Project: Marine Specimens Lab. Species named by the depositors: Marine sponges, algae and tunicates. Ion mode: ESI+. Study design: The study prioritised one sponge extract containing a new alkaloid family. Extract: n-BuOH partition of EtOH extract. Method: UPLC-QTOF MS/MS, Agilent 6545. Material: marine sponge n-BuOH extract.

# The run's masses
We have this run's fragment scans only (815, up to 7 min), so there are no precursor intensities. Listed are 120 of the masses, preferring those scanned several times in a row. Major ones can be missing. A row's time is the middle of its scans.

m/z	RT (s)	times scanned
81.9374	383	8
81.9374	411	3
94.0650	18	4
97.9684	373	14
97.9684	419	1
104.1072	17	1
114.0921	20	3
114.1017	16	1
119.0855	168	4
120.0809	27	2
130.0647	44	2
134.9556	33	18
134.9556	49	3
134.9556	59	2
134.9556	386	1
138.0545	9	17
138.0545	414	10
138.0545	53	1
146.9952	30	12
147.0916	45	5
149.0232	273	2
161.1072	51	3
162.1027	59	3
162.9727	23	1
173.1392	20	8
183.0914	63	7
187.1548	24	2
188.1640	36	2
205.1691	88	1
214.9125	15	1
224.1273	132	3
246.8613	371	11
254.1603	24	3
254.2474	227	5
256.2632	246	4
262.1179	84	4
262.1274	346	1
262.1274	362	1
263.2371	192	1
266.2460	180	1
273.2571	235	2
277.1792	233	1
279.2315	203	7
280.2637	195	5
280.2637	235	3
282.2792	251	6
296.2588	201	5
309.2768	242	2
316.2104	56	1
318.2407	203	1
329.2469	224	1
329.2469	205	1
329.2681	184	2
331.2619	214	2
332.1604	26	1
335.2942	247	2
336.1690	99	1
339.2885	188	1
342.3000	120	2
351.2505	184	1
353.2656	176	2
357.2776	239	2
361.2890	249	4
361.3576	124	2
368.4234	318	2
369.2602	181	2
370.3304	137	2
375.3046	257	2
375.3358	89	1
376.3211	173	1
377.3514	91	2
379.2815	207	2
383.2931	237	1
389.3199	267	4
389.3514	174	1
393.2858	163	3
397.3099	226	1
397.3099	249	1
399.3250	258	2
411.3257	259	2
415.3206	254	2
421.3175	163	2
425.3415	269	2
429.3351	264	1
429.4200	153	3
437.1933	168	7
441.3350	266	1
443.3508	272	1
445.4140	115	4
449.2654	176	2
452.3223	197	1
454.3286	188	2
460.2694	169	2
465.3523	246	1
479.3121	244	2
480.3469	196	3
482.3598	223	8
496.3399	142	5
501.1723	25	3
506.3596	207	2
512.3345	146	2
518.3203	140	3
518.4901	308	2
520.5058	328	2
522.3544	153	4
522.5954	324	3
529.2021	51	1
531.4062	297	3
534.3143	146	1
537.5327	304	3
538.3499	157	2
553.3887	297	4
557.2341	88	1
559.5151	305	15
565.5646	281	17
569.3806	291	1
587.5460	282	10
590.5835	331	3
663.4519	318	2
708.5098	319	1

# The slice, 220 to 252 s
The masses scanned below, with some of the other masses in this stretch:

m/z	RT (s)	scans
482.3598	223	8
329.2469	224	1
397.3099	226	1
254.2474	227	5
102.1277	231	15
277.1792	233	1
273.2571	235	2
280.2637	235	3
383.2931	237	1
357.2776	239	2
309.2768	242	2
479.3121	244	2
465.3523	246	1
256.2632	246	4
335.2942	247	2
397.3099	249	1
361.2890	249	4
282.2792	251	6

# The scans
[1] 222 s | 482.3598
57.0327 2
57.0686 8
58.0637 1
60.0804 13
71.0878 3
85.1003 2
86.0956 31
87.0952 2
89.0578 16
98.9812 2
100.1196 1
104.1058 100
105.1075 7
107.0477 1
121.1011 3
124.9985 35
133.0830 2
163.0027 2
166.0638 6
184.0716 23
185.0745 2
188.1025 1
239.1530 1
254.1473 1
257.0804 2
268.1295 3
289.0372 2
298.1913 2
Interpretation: [M+H]+ of LPC O-16:0, C24H52NO6P; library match, given at the level the spectrum supports.
Assigned peaks:
  184.0716: C5H15NO4P+
  124.9985: C2H6O4P+
  104.1058: C5H14NO+
  86.0956: C5H12N+
  85.1003: C6H13+
  60.0804: C3H10N+
  57.0686: C4H9+

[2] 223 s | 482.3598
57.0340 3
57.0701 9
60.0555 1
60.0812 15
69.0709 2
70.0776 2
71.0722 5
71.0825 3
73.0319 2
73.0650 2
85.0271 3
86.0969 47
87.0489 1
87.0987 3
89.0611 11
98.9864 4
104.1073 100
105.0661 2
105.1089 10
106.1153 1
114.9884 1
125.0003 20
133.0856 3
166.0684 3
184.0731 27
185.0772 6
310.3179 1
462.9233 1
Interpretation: [M+H]+ of LPC O-16:0, C24H52NO6P; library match, given at the level the spectrum supports.
Assigned peaks:
  184.0731: C5H15NO4P+
  125.0003: C2H6O4P+
  104.1073: C5H14NO+
  86.0969: C5H12N+
  60.0812: C3H10N+
  57.0701: C4H9+

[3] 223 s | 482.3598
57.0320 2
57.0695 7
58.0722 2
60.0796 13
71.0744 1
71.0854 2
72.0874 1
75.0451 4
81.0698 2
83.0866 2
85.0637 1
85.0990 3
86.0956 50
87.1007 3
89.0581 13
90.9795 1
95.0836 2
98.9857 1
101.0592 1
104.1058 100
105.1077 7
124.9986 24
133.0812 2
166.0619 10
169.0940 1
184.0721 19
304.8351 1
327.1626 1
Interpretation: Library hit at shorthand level: LPC O-16:0 | C24H52NO6P | [M+H]+. Belongs to ether lysophosphatidylcholine.
Assigned peaks:
  184.0721: C5H15NO4P+
  124.9986: C2H6O4P+
  104.1058: C5H14NO+
  86.0956: C5H12N+
  75.0451: C3H7O2+
  71.0854: C5H11+
  60.0796: C3H10N+
  57.0695: C4H9+

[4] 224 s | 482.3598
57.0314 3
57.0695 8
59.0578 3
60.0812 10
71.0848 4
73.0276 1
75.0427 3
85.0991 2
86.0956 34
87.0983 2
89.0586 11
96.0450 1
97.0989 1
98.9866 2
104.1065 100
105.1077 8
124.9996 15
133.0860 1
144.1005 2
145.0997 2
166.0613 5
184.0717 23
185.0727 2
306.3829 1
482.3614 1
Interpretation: LPC O-16:0, C24H52NO6P, [M+H]+ (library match).
Assigned peaks:
  482.3614: C24H53NO6P+ (precursor)
  184.0717: C5H15NO4P+
  124.9996: C2H6O4P+
  104.1065: C5H14NO+
  86.0956: C5H12N+
  75.0427: C3H7O2+
  71.0848: C5H11+
  60.0812: C3H10N+
  57.0695: C4H9+

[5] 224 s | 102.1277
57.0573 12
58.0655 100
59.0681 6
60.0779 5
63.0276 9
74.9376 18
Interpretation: C6H16N+; most likely C6H15N as [M+H]+. No structure assigned. Confidence 0.99. Class: Organonitrogen compounds.
Assigned peaks:
  58.0655: C3H8N+ (loss of C3H8)
Structure candidates for C6H15N [M+H]+, most likely first:
  Triethylamine, CCN(CC)CC, p=44%
  1,3-Dimethylbutylamine, CC(C)CC(C)N, p=9%
  4-methylpentan-1-amine, CC(C)CCCN, p=8%
  N,N-dimethylbutylamine, CCCCN(C)C, p=5%
  not listed, p=34%

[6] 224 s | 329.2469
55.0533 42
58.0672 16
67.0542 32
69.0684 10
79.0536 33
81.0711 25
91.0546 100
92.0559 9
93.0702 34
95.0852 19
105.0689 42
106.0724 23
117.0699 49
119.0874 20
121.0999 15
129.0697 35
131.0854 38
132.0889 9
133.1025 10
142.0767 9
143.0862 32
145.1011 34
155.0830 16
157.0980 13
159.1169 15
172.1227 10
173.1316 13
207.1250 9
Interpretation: The ion is C22H33O2+. Confidence 1.00.
Assigned peaks:
  173.1316: C13H17+
  159.1169: C12H15+
  145.1011: C11H13+
  143.0862: C11H11+
  133.1025: C10H13+
  131.0854: C10H11+
  129.0697: C10H9+
  121.0999: C9H13+
  117.0699: C9H9+
  105.0689: C8H9+
  95.0852: C7H11+
  93.0702: C7H9+
  91.0546: C7H7+
  81.0711: C6H9+
  79.0536: C6H7+
  69.0684: C5H9+
  67.0542: C5H7+
  55.0533: C4H7+

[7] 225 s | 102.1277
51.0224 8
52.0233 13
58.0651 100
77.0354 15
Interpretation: C6H16N+; most likely C6H15N as [M+H]+. No structure assigned. Confidence 0.97.
Assigned peaks:
  58.0651: C3H8N+ (loss of C3H8)
Structure candidates for C6H15N [M+H]+, most likely first:
  Triethylamine, CCN(CC)CC, p=37%
  Dipropylamine, CCCNCCC, p=10%
  1,3-Dimethylbutylamine, CC(C)CC(C)N, p=9%
  not listed, p=44%

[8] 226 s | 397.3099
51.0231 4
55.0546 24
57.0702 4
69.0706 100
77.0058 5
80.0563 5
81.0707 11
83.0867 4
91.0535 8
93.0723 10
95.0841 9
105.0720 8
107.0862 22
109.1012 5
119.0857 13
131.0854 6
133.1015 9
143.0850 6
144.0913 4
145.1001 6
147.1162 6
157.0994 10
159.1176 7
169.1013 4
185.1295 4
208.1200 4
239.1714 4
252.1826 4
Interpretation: The ion is C27H41O2+. Confidence 1.00. Class: Steroids and steroid derivatives.
Assigned peaks:
  169.1013: C13H13+
  159.1176: C12H15+
  147.1162: C11H15+
  145.1001: C11H13+
  143.0850: C11H11+
  133.1015: C10H13+
  131.0854: C10H11+
  119.0857: C9H11+
  109.1012: C8H13+
  107.0862: C8H11+
  95.0841: C7H11+
  91.0535: C7H7+
  81.0707: C6H9+
  69.0706: C5H9+
  57.0702: C4H9+
  55.0546: C4H7+

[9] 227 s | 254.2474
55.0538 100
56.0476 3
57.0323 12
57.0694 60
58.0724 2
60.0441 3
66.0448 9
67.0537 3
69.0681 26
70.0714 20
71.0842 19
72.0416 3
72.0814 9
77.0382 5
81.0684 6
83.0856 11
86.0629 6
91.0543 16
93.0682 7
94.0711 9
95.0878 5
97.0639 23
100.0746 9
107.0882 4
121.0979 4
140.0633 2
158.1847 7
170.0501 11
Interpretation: The ion is C16H32NO+. Confidence 1.00.
Assigned peaks:
  100.0746: C5H10NO+
  97.0639: C6H9O+
  91.0543: C7H7+
  83.0856: C6H11+
  81.0684: C6H9+
  77.0382: C6H5+
  72.0814: C4H10N+
  71.0842: C5H11+
  57.0694: C4H9+
  57.0323: C3H5O+
  55.0538: C4H7+

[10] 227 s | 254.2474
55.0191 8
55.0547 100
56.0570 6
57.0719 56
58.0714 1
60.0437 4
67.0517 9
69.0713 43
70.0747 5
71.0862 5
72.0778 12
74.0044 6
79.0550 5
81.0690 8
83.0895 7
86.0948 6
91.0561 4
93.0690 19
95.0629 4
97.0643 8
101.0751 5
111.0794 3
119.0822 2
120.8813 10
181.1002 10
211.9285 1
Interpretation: The ion is C16H32NO+. Confidence 1.00.
Assigned peaks:
  97.0643: C6H9O+
  93.0690: C7H9+
  86.0948: C5H12N+
  81.0690: C6H9+
  79.0550: C6H7+
  71.0862: C5H11+
  69.0713: C5H9+
  60.0437: C2H6NO+
  55.0547: C4H7+
  55.0191: C3H3O+

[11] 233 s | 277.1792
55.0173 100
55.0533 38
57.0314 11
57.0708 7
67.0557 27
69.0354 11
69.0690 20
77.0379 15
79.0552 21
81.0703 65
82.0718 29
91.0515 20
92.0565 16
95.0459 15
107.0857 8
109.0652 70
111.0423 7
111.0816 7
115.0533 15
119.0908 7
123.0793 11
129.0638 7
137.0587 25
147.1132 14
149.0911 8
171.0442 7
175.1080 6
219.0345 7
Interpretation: The ion is C17H25O3+. Confidence 0.95.
Assigned peaks:
  137.0587: C8H9O2+
  123.0793: C8H11O+
  115.0533: C9H7+
  111.0816: C7H11O+
  109.0652: C7H9O+
  107.0857: C8H11+
  81.0703: C6H9+
  79.0552: C6H7+
  77.0379: C6H5+
  69.0690: C5H9+
  57.0708: C4H9+
  55.0533: C4H7+
  55.0173: C3H3O+

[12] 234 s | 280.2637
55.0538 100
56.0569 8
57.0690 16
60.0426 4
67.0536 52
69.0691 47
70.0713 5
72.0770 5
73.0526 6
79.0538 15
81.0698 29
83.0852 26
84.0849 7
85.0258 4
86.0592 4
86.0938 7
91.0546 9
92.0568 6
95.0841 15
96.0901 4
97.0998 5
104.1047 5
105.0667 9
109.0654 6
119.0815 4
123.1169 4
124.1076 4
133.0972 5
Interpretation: The ion is C18H34NO+. Confidence 1.00.
Assigned peaks:
  123.1169: C9H15+
  109.0654: C7H9O+
  97.0998: C7H13+
  95.0841: C7H11+
  91.0546: C7H7+
  83.0852: C6H11+
  81.0698: C6H9+
  79.0538: C6H7+
  69.0691: C5H9+
  67.0536: C5H7+
  57.0690: C4H9+
  55.0538: C4H7+

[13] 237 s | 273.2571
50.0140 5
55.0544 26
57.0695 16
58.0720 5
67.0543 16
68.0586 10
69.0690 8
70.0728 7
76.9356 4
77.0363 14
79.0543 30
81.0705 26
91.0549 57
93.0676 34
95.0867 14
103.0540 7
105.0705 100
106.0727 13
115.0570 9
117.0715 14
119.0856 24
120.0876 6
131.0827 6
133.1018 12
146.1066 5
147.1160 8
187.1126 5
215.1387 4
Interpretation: The ion is C20H33+. Confidence 0.99.
Assigned peaks:
  147.1160: C11H15+
  133.1018: C10H13+
  119.0856: C9H11+
  105.0705: C8H9+
  103.0540: C8H7+
  95.0867: C7H11+
  91.0549: C7H7+
  81.0705: C6H9+
  79.0543: C6H7+
  69.0690: C5H9+
  67.0543: C5H7+
  57.0695: C4H9+
  55.0544: C4H7+

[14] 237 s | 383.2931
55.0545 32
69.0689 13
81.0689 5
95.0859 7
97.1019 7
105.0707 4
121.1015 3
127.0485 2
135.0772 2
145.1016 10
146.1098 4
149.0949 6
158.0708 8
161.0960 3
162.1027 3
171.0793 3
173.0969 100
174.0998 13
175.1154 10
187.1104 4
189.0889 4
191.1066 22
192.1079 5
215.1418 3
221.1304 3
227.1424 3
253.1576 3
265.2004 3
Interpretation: C26H39O2+; most likely C26H38O2 as [M+H]+. No structure assigned. Confidence 0.84.
Assigned peaks:
  191.1066: C12H15O2+
  173.0969: C12H13O+
  149.0949: C10H13O+
  145.1016: C11H13+
  105.0707: C8H9+
  97.1019: C7H13+
  95.0859: C7H11+
  81.0689: C6H9+
  69.0689: C5H9+
  55.0545: C4H7+
Structure candidates for C26H38O2 [M+H]+, most likely first:
  CC(C)C=CC(C)C1CCC2C3=C(CCC21C)C1(C)CCC(O)CC1=CC3=O (in silico), p=18%
  not listed, p=82%

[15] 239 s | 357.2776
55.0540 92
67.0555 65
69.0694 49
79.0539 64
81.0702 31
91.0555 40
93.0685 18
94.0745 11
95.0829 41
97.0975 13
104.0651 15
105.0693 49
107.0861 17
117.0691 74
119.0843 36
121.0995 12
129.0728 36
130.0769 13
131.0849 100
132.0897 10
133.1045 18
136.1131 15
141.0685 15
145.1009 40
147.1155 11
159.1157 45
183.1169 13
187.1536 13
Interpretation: Tentative composition C24H37O2+. Confidence 0.56.
Assigned peaks:
  183.1169: C14H15+
  159.1157: C12H15+
  147.1155: C11H15+
  145.1009: C11H13+
  141.0685: C11H9+
  131.0849: C10H11+
  121.0995: C9H13+
  119.0843: C9H11+
  117.0691: C9H9+
  107.0861: C8H11+
  105.0693: C8H9+
  93.0685: C7H9+
  91.0555: C7H7+
  81.0702: C6H9+
  79.0539: C6H7+
  69.0694: C5H9+
  67.0555: C5H7+
  55.0540: C4H7+

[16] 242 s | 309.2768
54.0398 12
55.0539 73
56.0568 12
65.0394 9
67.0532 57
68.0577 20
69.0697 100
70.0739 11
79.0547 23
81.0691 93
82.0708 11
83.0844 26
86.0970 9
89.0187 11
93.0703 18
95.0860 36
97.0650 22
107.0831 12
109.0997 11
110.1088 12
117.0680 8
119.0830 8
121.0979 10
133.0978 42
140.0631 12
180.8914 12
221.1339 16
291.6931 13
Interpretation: The ion is C20H37O2+. Confidence 0.98.
Assigned peaks:
  109.0997: C8H13+
  97.0650: C6H9O+
  95.0860: C7H11+
  93.0703: C7H9+
  83.0844: C6H11+
  81.0691: C6H9+
  79.0547: C6H7+
  69.0697: C5H9+
  67.0532: C5H7+
  65.0394: C5H5+
  55.0539: C4H7+

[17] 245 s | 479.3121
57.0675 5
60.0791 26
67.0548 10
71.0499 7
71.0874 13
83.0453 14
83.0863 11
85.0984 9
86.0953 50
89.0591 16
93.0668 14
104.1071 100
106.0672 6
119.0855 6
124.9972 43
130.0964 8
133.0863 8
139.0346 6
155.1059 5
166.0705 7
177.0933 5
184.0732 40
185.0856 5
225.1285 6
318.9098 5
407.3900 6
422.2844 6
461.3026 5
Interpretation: By mass alone: 130.0964 C5H12N3O+, 119.0855 C9H11+, 104.1071 C5H14NO+, 89.0591 C4H9O2+, 86.0953 C5H12N+, 83.0863 C6H11+, 67.0548 C5H7+. Candidate ion formulas, none certain: C26H43N2O6+ 0.21.

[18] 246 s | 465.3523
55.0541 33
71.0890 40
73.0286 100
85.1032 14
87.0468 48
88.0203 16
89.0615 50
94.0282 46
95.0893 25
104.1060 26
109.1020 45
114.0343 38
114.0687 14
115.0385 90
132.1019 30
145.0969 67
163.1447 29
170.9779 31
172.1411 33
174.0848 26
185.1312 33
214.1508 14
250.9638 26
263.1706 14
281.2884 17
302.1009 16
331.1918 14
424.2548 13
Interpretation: By mass alone: 109.1020 C8H13+, 104.1060 C5H14NO+, 73.0286 C3H5O2+, 55.0541 C4H7+.

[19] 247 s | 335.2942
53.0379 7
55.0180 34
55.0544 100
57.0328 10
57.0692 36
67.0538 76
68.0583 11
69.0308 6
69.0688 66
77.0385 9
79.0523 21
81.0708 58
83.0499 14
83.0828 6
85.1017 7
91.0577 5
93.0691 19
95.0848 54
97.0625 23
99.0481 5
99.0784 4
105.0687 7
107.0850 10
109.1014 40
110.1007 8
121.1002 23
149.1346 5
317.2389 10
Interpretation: The ion is C22H39O2+. Confidence 0.99.
Assigned peaks:
  121.1002: C9H13+
  109.1014: C8H13+
  107.0850: C8H11+
  105.0687: C8H9+
  95.0848: C7H11+
  93.0691: C7H9+
  85.1017: C6H13+
  83.0499: C5H7O+
  81.0708: C6H9+
  77.0385: C6H5+
  69.0688: C5H9+
  67.0538: C5H7+
  57.0692: C4H9+
  57.0328: C3H5O+
  55.0544: C4H7+
  55.0180: C3H3O+
  53.0379: C4H5+

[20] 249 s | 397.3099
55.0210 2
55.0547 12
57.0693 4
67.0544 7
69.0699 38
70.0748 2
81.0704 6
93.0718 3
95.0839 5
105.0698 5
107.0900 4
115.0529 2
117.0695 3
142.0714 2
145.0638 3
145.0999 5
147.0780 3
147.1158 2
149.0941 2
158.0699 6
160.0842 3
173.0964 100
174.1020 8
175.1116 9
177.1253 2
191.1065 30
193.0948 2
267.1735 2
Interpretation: C27H41O2+; most likely C27H40O2 as [M+H]+. No structure assigned. Confidence 0.79. Class: Steroids and steroid derivatives.
Assigned peaks:
  191.1065: C12H15O2+
  175.1116: C12H15O+
  173.0964: C12H13O+
  145.0999: C11H13+
  105.0698: C8H9+
  95.0839: C7H11+
  81.0704: C6H9+
  69.0699: C5H9+
  67.0544: C5H7+
  57.0693: C4H9+
  55.0547: C4H7+
Structure candidates for C27H40O2 [M+H]+, most likely first:
  CC(C)=CCCC(C)C1CCC2C3=C(CCC21C)C1(C)CCC(O)CC1=CC3=O (in silico), p=13%
  not listed, p=87%

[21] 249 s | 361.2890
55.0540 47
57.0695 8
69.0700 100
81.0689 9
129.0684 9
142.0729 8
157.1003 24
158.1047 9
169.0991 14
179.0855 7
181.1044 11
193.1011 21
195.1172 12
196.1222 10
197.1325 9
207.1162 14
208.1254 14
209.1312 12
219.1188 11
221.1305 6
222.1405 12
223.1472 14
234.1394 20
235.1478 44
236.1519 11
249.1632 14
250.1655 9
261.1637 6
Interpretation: Tentative composition C27H37+. A better scan would help confirm this. Confidence 0.69.
Assigned peaks:
  261.1637: C20H21+
  249.1632: C19H21+
  235.1478: C18H19+
  223.1472: C17H19+
  221.1305: C17H17+
  209.1312: C16H17+
  207.1162: C16H15+
  197.1325: C15H17+
  195.1172: C15H15+
  193.1011: C15H13+
  179.0855: C14H11+
  157.1003: C12H13+
  129.0684: C10H9+
  81.0689: C6H9+
  69.0700: C5H9+
  57.0695: C4H9+
  55.0540: C4H7+

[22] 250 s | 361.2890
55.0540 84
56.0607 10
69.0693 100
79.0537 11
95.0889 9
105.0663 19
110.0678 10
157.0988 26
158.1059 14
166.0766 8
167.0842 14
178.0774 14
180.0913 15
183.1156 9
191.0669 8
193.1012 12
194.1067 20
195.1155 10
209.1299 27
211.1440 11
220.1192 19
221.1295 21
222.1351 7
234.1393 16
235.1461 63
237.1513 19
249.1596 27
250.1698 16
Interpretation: Tentative composition C27H37+. A better scan would help confirm this. Confidence 0.69.
Assigned peaks:
  235.1461: C18H19+
  195.1155: C15H15+
  193.1012: C15H13+
  183.1156: C14H15+
  167.0842: C13H11+
  79.0537: C6H7+
  69.0693: C5H9+
  55.0540: C4H7+

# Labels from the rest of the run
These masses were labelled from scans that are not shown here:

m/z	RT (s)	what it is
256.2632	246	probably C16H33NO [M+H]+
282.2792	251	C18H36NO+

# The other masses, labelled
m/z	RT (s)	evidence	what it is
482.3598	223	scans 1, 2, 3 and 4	putatively LPC O-16:0, C24H52NO6P [M+H]+
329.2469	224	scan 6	C22H33O2+
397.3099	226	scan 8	C27H41O2+
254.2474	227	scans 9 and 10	C16H32NO+
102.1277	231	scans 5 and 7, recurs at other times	probably C6H15N [M+H]+ (perhaps background, or a peak's tail)
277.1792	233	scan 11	C17H25O3+
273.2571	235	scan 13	C20H33+
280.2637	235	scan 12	C18H34NO+
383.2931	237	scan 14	probably C26H38O2 [M+H]+
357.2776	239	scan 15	tentatively C24H37O2+
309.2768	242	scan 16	C20H37O2+
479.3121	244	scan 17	no label
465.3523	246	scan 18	no label
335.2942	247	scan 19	C22H39O2+
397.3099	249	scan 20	probably C27H40O2 [M+H]+
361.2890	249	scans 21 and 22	tentatively C27H37+